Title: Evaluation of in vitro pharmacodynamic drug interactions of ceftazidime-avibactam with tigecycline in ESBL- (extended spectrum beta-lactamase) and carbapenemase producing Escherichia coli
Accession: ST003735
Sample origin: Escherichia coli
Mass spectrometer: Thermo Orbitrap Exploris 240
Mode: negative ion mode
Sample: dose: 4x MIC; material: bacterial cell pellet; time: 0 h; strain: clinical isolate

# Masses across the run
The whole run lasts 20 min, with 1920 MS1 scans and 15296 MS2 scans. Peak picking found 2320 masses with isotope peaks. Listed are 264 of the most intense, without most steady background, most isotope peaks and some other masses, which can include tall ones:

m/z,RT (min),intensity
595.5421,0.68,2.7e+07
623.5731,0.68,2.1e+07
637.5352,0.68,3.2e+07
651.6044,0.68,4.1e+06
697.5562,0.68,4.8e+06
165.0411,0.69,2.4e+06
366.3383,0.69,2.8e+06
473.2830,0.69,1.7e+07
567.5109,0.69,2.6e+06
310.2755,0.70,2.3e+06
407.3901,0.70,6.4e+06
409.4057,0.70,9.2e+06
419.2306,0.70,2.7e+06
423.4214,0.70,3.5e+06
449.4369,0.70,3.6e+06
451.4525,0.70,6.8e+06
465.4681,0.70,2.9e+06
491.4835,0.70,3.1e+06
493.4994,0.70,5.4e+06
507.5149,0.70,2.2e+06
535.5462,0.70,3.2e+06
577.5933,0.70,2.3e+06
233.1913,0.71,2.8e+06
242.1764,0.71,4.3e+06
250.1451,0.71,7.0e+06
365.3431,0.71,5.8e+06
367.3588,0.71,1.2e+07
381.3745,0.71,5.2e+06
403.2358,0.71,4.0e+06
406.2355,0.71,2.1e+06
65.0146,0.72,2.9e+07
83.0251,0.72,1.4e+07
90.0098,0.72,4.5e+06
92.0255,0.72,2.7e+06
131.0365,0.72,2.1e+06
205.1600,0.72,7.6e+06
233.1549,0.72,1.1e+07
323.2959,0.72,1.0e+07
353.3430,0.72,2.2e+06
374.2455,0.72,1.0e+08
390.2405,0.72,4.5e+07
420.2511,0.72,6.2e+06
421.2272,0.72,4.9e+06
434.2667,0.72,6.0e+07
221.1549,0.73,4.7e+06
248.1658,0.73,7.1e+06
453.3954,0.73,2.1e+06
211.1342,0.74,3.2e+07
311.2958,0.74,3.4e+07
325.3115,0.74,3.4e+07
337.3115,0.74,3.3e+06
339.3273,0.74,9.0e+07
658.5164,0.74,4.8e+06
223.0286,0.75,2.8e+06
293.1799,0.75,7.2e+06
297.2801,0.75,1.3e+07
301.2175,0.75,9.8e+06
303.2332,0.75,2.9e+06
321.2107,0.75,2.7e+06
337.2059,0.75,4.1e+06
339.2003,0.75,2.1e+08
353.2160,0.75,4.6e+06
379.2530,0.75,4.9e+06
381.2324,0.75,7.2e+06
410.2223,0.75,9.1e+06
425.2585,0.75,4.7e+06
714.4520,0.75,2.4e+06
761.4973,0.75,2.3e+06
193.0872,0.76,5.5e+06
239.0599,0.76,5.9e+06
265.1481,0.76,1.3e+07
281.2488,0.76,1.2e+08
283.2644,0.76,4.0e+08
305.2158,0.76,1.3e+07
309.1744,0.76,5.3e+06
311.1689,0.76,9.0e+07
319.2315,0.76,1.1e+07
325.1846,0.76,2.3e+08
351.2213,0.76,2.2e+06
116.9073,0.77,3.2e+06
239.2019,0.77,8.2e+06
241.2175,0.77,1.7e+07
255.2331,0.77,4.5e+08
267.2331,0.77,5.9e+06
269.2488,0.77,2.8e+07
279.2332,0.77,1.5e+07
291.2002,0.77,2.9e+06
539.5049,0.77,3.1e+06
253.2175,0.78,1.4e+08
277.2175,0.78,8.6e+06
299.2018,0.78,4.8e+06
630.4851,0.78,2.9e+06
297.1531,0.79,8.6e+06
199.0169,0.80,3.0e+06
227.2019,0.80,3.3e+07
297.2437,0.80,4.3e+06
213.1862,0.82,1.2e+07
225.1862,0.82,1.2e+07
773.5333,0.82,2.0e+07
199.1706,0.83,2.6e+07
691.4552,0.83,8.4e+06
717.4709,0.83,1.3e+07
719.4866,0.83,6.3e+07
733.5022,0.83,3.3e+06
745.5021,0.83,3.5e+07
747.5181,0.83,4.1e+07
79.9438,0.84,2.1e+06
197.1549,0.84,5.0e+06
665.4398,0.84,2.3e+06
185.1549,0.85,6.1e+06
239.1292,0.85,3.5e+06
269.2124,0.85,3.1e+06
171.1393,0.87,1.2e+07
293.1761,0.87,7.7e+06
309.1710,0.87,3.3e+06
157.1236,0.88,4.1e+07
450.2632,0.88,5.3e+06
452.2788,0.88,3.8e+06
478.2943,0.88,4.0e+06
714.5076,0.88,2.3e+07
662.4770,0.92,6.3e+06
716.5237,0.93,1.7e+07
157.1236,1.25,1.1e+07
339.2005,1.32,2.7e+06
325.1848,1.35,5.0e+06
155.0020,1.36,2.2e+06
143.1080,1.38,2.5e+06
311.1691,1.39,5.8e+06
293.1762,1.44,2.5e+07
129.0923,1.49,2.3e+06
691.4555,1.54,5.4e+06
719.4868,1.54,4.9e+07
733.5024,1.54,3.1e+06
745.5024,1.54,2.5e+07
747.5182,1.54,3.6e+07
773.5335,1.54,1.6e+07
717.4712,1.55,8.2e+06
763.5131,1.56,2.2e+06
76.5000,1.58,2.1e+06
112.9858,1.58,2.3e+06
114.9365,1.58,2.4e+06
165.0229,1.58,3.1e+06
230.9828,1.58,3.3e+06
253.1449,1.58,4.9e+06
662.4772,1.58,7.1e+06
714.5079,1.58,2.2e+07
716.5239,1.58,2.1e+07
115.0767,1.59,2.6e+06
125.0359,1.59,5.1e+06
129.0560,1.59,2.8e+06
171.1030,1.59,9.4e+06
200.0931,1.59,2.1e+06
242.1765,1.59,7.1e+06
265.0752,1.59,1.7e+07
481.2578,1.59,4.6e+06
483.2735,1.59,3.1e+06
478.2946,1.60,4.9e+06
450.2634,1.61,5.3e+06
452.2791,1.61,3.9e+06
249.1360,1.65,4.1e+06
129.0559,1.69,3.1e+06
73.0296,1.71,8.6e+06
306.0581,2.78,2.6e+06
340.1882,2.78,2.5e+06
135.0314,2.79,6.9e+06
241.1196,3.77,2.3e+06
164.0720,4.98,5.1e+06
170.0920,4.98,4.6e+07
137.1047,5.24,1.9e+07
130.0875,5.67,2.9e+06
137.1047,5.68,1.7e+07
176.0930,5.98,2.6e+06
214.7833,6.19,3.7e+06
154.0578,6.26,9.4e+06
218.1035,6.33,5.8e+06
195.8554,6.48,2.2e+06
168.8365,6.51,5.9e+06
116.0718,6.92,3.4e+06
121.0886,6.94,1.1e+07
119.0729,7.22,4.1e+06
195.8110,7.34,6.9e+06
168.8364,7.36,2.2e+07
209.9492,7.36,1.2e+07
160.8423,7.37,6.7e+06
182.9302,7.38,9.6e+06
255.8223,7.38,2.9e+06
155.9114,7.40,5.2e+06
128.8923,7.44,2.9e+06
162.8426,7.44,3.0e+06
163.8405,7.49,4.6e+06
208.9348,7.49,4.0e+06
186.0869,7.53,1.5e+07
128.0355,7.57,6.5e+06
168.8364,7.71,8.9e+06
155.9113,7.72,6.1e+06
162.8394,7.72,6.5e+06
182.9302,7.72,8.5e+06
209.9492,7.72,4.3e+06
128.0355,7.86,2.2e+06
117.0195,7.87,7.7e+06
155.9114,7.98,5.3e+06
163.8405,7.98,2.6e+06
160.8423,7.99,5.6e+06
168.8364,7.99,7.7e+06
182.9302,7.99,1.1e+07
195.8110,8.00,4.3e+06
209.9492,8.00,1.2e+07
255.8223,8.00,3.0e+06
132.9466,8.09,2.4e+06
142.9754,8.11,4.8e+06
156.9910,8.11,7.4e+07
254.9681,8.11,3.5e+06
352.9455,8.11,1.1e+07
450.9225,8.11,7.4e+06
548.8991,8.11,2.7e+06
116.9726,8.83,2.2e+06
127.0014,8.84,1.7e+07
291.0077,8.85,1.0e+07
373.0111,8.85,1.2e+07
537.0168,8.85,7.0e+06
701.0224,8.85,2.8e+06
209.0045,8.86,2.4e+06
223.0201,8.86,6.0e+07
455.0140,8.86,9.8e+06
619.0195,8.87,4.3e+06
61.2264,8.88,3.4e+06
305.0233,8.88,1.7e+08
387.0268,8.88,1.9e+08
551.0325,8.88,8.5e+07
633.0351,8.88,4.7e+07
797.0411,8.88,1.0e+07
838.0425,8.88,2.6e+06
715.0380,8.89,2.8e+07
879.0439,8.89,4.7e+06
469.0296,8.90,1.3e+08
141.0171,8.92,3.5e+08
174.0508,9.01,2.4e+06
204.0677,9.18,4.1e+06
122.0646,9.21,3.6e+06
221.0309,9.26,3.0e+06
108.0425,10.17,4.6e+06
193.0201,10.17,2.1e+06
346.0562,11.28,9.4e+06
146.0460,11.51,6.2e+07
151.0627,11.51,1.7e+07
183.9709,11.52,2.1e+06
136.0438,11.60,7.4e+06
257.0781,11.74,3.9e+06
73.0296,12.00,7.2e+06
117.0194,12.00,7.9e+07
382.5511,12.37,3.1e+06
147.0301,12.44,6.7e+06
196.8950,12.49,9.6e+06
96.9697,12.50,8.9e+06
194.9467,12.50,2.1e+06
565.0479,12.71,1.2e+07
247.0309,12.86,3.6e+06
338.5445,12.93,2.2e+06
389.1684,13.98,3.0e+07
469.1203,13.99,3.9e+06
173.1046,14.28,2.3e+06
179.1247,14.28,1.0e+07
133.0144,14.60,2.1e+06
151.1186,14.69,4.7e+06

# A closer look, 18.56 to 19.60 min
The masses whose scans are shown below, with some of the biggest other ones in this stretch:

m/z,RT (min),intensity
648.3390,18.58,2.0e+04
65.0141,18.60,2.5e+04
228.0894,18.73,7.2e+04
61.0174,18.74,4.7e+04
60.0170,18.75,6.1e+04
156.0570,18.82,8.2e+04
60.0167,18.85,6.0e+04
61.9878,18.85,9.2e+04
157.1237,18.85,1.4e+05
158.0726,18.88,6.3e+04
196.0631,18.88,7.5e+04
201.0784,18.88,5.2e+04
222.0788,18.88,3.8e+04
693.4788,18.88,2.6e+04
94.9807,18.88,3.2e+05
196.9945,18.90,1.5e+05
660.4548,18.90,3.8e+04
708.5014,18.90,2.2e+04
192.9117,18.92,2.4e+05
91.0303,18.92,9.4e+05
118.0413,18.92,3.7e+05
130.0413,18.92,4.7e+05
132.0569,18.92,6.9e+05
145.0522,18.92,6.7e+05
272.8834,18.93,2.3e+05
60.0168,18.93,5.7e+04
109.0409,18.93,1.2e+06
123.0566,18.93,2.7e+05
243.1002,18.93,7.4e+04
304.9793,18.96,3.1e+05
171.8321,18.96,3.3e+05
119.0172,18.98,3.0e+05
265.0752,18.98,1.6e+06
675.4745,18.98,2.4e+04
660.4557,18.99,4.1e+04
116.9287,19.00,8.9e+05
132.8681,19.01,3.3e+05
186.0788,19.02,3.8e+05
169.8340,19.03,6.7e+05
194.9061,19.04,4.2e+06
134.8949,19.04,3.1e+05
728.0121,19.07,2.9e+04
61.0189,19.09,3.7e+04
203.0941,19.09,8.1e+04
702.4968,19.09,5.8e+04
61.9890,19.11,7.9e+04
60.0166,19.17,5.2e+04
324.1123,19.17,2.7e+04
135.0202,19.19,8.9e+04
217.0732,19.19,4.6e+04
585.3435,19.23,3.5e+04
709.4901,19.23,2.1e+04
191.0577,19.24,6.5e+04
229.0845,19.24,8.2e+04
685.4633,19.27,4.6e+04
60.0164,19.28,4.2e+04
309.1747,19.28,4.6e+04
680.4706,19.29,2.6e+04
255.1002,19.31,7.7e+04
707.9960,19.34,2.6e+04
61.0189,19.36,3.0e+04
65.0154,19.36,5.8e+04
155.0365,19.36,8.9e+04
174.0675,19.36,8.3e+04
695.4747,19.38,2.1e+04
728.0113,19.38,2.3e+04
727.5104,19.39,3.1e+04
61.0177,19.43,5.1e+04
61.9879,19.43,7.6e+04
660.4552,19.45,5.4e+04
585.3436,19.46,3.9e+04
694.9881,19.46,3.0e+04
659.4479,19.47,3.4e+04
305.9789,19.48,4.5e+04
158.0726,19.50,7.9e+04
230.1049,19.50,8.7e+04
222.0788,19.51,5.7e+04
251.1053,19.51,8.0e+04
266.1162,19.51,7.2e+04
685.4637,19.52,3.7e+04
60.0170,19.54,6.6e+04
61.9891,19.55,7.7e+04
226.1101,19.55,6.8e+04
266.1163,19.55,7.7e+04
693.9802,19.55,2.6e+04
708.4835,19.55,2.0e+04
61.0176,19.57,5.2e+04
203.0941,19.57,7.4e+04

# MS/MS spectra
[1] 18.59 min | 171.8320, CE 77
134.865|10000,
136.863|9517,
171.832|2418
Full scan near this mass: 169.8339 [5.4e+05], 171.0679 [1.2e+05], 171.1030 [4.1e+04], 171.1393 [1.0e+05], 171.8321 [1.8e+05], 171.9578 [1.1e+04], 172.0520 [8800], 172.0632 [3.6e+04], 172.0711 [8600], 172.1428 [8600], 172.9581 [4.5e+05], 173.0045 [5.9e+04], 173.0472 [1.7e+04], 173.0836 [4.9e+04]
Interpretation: Reads as inorganic or metal-containing ion. A better scan would help confirm this. Confidence 0.78.

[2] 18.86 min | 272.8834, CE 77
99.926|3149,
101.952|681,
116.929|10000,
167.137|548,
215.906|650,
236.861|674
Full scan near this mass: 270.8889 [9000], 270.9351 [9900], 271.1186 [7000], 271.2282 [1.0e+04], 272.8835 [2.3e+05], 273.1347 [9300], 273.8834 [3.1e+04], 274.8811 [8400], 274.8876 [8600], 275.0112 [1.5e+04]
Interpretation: Reads as inorganic or metal-containing ion. A better scan would help confirm this. Confidence 0.78.

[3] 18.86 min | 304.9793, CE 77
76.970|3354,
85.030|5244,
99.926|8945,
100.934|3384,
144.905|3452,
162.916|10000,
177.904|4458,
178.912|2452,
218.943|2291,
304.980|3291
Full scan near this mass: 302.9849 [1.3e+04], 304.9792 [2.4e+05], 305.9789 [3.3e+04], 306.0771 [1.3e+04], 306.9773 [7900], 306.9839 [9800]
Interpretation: Reads as inorganic or metal-containing ion. Confidence 0.80.

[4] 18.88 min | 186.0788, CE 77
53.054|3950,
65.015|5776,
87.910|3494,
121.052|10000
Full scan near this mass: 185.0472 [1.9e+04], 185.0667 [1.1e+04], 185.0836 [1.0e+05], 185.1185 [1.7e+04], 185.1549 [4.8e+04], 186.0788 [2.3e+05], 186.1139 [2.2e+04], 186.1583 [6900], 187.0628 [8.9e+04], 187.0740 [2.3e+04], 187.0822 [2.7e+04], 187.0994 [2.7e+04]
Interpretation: Likely formula C9H9N5 ([M-H]-, ion C9H8N5-). A better scan would help confirm this. Confidence 0.91.

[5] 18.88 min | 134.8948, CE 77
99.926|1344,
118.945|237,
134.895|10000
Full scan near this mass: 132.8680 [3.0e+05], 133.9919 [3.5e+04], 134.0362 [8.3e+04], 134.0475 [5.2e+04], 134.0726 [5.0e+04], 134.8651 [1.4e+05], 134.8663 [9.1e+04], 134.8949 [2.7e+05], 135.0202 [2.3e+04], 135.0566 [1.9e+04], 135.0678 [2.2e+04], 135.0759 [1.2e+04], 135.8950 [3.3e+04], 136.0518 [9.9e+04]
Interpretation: Reads as inorganic or metal-containing ion. A better scan would help confirm this. Confidence 0.78. The spectrum may be mixed.

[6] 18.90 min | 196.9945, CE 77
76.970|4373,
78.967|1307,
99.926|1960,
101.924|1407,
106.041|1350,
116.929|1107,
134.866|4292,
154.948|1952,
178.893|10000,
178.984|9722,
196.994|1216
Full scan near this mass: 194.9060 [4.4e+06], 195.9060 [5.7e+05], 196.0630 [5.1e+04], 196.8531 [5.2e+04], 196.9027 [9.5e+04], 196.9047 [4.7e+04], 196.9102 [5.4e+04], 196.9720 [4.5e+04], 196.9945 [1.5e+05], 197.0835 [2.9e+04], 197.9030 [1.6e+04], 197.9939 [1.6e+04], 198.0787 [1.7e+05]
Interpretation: Reads as inorganic or metal-containing ion. Confidence 0.80. The spectrum may be mixed.

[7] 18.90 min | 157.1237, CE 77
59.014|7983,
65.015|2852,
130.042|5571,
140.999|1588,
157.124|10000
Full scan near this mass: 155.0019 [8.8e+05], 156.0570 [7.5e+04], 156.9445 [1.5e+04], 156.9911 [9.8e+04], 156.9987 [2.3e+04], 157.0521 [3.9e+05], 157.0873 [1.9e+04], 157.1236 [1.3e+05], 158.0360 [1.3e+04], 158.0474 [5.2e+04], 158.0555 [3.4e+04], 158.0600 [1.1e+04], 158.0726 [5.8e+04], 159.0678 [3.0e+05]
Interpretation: Likely formula C9H18O2 ([M-H]-, ion C9H17O2-). The spectrum may be mixed.

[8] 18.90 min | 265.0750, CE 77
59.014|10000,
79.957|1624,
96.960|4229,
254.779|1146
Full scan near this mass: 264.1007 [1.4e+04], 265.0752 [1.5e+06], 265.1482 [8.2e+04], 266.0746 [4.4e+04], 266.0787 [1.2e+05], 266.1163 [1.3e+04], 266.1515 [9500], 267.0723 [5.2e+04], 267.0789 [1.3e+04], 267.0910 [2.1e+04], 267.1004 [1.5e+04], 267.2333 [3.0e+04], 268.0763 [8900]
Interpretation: Best ion formula, uncertain: C10H17O6S-. A better scan would help confirm this. Confidence 0.87.

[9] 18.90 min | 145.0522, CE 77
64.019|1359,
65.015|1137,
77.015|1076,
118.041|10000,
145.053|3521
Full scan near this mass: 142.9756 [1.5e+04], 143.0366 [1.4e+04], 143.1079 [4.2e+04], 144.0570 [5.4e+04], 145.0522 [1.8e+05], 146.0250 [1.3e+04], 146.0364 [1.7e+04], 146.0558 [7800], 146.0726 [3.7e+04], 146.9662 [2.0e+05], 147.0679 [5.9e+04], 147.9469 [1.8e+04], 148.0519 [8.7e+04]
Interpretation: Likely formula C7H6N4 ([M-H]-, ion C7H5N4-). A better scan would help confirm this. Confidence 0.92.
Ranked candidates for C7H6N4 [M-H]-:
0.10 2-[2-(cyanomethyl)-1H-imidazol-5-yl]acetonitrile, N#CCc1cnc(CC#N)[nH]1
0.90 something else

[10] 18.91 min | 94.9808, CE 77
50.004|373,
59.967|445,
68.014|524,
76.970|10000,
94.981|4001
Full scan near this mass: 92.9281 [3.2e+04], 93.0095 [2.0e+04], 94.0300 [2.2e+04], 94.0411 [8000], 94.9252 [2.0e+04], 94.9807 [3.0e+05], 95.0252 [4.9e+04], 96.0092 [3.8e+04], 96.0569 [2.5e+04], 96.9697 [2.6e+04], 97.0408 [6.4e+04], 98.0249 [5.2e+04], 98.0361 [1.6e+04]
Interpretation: Likely formula CH4O3S ([M-H]-, ion CH3O3S-). A better scan would help confirm this. Confidence 0.78.
Ranked candidates for CH4O3S [M-H]-:
0.29 Methanesulfonic acid, CS(=O)(=O)O
0.05 C=S(=O)(O)O
0.03 hydroxymethanesulfinic acid, O=S(O)CO
0.63 something else

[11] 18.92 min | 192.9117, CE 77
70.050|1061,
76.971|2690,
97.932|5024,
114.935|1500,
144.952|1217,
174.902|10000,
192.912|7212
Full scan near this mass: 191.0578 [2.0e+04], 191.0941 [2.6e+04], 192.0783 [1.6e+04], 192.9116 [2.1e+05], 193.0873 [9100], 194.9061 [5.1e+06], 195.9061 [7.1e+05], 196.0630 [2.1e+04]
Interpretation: Reads as inorganic or metal-containing ion. A better scan would help confirm this. Confidence 0.78.

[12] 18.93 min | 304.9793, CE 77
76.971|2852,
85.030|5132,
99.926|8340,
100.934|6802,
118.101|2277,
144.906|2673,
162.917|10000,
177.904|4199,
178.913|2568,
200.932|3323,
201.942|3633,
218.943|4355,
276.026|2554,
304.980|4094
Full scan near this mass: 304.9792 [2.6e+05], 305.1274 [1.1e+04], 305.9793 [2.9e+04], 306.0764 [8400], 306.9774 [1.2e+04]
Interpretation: Reads as inorganic or metal-containing ion. Confidence 0.80.

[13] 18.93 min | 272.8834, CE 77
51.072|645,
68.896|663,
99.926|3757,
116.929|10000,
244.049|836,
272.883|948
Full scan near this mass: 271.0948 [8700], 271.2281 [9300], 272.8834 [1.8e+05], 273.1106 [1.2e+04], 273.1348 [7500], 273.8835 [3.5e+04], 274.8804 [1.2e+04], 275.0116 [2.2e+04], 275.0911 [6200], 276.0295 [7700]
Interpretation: Reads as inorganic or metal-containing ion. Confidence 0.65.

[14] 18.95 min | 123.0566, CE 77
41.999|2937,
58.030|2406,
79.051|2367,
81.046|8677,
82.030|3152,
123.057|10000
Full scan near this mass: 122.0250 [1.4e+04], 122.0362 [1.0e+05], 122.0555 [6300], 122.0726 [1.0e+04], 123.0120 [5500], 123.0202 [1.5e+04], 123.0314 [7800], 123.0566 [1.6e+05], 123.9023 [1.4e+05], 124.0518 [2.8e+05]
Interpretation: Fragments: 82.030 C4H4NO-, 81.046 C4H5N2-, 58.030 C2H4NO-, 41.999 CNO-. Likely formula C6H8N2O ([M-H]-, ion C6H7N2O-). Confidence 0.88.

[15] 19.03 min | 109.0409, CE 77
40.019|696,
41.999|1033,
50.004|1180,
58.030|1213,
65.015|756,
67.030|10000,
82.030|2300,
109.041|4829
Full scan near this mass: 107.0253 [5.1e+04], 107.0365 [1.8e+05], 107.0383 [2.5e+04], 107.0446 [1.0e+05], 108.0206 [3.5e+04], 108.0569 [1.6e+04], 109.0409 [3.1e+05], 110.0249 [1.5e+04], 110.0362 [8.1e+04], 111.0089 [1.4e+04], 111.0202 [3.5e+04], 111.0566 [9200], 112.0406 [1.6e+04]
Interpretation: Likely formula C5H6N2O ([M-H]-, ion C5H5N2O-). Confidence 0.99.
Ranked candidates for C5H6N2O [M-H]-:
0.30 N-[(Z)-2-cyanoethenyl]acetamide, CC(=O)NC=CC#N
0.08 N-(1-cyanoethenyl)acetamide, C=C(C#N)NC(C)=O
0.62 something else

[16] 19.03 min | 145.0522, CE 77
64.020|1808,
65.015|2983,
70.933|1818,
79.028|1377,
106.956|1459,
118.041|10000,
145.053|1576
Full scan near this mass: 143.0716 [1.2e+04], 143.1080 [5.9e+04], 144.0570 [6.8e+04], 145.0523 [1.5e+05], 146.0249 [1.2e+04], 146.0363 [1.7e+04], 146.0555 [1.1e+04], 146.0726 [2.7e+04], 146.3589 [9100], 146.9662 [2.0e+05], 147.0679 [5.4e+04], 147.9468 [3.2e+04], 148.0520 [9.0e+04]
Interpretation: Peaks explained: 118.041 C6H4N3-, 65.015 C3HN2-, 64.020 C4H2N-. Likely formula C7H6N4 ([M-H]-, ion C7H5N4-). Confidence 0.94.

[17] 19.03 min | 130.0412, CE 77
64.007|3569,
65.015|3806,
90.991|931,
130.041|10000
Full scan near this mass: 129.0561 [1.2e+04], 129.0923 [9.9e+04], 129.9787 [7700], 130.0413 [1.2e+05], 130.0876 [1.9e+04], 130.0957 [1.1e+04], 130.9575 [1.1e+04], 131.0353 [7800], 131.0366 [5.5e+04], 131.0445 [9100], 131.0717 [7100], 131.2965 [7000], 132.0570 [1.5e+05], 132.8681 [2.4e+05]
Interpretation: Likely formula C7H5N3 ([M-H]-, ion C7H4N3-). Confidence 0.93.

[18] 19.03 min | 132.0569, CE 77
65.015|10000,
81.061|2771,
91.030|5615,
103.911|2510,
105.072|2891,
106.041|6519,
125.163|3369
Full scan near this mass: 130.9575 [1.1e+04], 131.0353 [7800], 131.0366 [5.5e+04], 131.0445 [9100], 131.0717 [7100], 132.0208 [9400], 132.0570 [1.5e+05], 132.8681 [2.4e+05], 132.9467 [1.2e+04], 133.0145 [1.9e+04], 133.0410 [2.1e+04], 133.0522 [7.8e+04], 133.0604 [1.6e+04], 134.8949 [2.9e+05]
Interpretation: Likely formula C7H7N3 ([M-H]-, ion C7H6N3-). A better scan would help confirm this. Confidence 0.92.

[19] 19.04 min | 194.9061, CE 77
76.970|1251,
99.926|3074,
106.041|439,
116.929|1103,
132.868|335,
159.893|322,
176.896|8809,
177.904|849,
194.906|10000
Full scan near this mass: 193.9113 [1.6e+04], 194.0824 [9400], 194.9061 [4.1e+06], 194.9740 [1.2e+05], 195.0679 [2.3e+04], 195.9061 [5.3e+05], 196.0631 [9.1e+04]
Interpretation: Reads as inorganic or metal-containing ion. Confidence 0.80.

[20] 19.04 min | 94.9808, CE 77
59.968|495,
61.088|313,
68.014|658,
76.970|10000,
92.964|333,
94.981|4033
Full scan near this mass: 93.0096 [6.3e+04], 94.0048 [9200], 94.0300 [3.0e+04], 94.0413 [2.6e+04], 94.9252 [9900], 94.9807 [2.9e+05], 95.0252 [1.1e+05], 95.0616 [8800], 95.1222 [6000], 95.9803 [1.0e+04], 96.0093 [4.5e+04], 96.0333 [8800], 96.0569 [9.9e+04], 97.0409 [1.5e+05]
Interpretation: Reads as inorganic or metal-containing ion. Confidence 0.80.

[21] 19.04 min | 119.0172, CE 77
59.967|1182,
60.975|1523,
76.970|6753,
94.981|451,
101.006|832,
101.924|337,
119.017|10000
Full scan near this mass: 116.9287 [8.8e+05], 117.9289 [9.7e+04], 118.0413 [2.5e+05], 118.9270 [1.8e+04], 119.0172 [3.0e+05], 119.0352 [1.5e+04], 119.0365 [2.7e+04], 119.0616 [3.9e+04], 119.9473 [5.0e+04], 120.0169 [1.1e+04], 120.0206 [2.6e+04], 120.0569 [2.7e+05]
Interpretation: Peaks explained: 101.006 C4H5OS-, 76.970 CHO2S-, 60.975 CHOS-. Best ion formula, uncertain: C4H7O2S-. Confidence 0.51. Class: Sulfonyls.

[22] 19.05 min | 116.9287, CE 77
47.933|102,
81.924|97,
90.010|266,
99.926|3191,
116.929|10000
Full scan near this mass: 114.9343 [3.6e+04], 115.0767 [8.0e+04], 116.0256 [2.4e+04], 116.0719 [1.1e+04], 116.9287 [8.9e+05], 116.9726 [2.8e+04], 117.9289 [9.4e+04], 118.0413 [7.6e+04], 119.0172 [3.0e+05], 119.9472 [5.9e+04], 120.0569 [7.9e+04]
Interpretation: Reads as inorganic or metal-containing ion. Confidence 0.65.

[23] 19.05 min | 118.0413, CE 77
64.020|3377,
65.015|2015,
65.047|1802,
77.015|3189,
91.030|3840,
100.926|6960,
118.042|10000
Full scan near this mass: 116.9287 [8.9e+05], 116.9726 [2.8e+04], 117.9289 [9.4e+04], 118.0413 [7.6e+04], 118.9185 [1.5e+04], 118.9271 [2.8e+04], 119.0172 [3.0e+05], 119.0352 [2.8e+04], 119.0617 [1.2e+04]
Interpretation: Peaks explained: 91.030 C5H3N2-, 77.015 C4HN2-, 64.020 C4H2N-. Likely formula C6H5N3 ([M-H]-, ion C6H4N3-). Confidence 0.95. The spectrum may be mixed.
Ranked candidates for C6H5N3 [M-H]-:
0.07 5H-pyrrolo[2,3-b]pyrazine, c1cnc2[nH]ccc2n1
0.05 propane-1,1,3-tricarbonitrile, N#CCCC(C#N)C#N
0.03 Pyrazolopyrimidine, c1cnc2ccnn2c1
0.85 something else

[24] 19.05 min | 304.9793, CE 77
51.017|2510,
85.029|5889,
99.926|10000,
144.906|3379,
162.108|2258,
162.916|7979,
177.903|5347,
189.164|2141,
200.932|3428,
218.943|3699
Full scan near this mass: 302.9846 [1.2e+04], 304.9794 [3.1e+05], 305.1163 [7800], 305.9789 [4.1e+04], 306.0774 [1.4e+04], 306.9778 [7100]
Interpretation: Reads as inorganic or metal-containing ion. Confidence 0.80.

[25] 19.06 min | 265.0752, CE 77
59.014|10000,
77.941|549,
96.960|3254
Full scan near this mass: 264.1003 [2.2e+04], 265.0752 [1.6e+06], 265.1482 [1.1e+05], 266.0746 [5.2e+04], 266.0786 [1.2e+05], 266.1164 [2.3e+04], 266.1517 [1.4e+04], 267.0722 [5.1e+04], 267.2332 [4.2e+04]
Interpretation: Assigned ions: 96.960 HO4S-, 59.014 C2H3O2-. Best ion formula, uncertain: C10H17O6S-. Confidence 0.83.

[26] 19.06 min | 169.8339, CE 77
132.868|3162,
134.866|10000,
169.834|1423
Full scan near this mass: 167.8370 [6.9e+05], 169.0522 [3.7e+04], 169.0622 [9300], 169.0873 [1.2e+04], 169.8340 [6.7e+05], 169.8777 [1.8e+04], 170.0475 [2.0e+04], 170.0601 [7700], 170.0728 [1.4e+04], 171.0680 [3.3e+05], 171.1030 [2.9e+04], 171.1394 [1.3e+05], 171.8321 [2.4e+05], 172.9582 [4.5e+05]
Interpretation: Reads as inorganic or metal-containing ion. Confidence 0.65.

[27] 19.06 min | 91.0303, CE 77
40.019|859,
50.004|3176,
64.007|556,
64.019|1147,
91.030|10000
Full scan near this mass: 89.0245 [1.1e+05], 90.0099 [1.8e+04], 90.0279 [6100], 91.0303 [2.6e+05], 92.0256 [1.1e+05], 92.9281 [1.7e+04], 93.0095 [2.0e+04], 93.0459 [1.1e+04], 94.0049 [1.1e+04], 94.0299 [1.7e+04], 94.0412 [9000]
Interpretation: Fragment formulas: 64.019 C4H2N-, 50.004 C3N-. Ion formula C5H3N2-; adduct and structure open. Confidence 1.00.

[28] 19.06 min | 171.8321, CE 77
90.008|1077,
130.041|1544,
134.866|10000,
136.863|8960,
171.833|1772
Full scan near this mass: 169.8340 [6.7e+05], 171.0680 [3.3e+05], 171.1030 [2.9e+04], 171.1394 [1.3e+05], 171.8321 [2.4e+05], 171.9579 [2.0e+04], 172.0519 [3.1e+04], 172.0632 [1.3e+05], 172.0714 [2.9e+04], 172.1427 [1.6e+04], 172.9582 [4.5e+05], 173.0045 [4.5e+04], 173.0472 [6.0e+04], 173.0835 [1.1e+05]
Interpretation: Reads as inorganic or metal-containing ion. A better scan would help confirm this. Confidence 0.78.

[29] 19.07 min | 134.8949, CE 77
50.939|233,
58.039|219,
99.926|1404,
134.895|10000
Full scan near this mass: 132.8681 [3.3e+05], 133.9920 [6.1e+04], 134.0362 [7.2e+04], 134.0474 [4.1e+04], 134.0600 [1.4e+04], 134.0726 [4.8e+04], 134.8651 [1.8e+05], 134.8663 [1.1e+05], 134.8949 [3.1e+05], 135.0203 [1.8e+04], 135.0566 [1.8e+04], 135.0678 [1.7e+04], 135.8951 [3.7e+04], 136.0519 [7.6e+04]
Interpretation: Reads as inorganic or metal-containing ion. A better scan would help confirm this. Confidence 0.78. The spectrum may be mixed.

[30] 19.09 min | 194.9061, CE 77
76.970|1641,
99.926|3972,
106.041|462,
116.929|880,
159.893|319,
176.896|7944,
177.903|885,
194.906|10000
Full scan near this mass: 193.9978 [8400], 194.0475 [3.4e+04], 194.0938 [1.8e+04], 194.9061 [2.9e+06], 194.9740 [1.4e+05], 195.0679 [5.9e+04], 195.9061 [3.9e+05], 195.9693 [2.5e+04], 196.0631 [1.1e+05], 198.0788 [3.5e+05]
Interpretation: Reads as inorganic or metal-containing ion. Confidence 0.80.

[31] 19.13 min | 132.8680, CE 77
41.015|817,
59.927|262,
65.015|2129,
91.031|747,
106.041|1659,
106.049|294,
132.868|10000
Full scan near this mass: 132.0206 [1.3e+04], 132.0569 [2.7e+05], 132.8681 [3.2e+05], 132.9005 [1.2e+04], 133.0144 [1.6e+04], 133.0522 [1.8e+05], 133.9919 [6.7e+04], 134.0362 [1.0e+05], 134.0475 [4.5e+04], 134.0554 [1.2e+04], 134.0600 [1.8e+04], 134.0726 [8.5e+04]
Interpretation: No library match. Formula: undetermined.

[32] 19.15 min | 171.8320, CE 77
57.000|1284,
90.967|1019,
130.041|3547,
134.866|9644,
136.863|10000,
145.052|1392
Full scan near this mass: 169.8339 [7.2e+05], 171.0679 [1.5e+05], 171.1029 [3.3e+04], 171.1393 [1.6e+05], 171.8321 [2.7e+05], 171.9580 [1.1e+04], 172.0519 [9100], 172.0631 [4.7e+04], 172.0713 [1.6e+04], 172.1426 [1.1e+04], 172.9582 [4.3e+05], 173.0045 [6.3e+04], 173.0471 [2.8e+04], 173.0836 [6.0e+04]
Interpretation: Reads as inorganic or metal-containing ion. A better scan would help confirm this. Confidence 0.78.

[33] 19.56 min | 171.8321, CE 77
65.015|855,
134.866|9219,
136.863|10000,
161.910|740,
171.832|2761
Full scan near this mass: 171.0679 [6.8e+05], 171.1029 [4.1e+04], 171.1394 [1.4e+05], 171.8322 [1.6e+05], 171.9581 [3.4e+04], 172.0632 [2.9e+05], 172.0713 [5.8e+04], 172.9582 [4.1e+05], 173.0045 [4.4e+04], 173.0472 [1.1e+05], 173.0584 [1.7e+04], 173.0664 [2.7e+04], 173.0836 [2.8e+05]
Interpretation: Reads as inorganic or metal-containing ion. A better scan would help confirm this. Confidence 0.78. The spectrum may be mixed.

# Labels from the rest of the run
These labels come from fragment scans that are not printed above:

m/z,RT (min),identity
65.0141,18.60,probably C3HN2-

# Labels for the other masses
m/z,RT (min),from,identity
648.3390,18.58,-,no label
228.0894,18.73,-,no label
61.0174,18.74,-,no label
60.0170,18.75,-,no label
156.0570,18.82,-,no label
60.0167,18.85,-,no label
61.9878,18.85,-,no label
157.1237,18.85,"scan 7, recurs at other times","probably C9H18O2 [M-H]- (the spectrum may be mixed) (perhaps background, or a peak's tail)"
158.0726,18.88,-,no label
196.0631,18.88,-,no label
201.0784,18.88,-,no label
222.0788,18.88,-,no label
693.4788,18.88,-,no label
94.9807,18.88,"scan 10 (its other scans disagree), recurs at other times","probably CH4O3S [M-H]- (perhaps background, or a peak's tail)"
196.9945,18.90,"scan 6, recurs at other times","probably an inorganic or metal-containing ion (perhaps background, or a peak's tail)"
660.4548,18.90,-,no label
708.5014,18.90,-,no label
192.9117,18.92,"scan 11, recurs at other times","probably an inorganic or metal-containing ion (perhaps background, or a peak's tail)"
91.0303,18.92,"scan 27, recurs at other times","C5H3N2- (perhaps background, or a peak's tail)"
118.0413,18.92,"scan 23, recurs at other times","probably C6H5N3 [M-H]- (the spectrum may be mixed) (perhaps background, or a peak's tail)"
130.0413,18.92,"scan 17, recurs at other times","probably C7H5N3 [M-H]- (perhaps background, or a peak's tail)"
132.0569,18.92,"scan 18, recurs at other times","probably C7H7N3 [M-H]- (perhaps background, or a peak's tail)"
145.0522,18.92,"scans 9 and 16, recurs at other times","probably C7H6N4 [M-H]- (perhaps background, or a peak's tail)"
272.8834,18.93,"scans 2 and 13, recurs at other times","probably an inorganic or metal-containing ion (perhaps background, or a peak's tail)"
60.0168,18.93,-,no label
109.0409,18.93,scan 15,probably C5H6N2O [M-H]-
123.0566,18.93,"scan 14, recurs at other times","probably C6H8N2O [M-H]- (perhaps background, or a peak's tail)"
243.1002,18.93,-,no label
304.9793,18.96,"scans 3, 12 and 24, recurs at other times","probably an inorganic or metal-containing ion (perhaps background, or a peak's tail)"
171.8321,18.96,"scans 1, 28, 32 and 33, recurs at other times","probably an inorganic or metal-containing ion (perhaps background, or a peak's tail)"
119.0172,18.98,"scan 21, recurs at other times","tentatively C4H7O2S- (perhaps background, or a peak's tail)"
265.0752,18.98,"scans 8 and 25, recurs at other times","tentatively C10H17O6S- (perhaps background, or a peak's tail)"
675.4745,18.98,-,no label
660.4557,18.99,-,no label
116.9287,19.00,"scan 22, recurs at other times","probably an inorganic or metal-containing ion (perhaps background, or a peak's tail)"
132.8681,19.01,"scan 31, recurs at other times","no label (perhaps background, or a peak's tail)"
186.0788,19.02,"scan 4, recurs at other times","probably C9H9N5 [M-H]- (perhaps background, or a peak's tail)"
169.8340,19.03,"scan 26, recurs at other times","probably an inorganic or metal-containing ion (perhaps background, or a peak's tail)"
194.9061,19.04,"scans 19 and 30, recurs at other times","probably an inorganic or metal-containing ion (perhaps background, or a peak's tail)"
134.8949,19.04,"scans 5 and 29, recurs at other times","probably an inorganic or metal-containing ion (perhaps background, or a peak's tail)"
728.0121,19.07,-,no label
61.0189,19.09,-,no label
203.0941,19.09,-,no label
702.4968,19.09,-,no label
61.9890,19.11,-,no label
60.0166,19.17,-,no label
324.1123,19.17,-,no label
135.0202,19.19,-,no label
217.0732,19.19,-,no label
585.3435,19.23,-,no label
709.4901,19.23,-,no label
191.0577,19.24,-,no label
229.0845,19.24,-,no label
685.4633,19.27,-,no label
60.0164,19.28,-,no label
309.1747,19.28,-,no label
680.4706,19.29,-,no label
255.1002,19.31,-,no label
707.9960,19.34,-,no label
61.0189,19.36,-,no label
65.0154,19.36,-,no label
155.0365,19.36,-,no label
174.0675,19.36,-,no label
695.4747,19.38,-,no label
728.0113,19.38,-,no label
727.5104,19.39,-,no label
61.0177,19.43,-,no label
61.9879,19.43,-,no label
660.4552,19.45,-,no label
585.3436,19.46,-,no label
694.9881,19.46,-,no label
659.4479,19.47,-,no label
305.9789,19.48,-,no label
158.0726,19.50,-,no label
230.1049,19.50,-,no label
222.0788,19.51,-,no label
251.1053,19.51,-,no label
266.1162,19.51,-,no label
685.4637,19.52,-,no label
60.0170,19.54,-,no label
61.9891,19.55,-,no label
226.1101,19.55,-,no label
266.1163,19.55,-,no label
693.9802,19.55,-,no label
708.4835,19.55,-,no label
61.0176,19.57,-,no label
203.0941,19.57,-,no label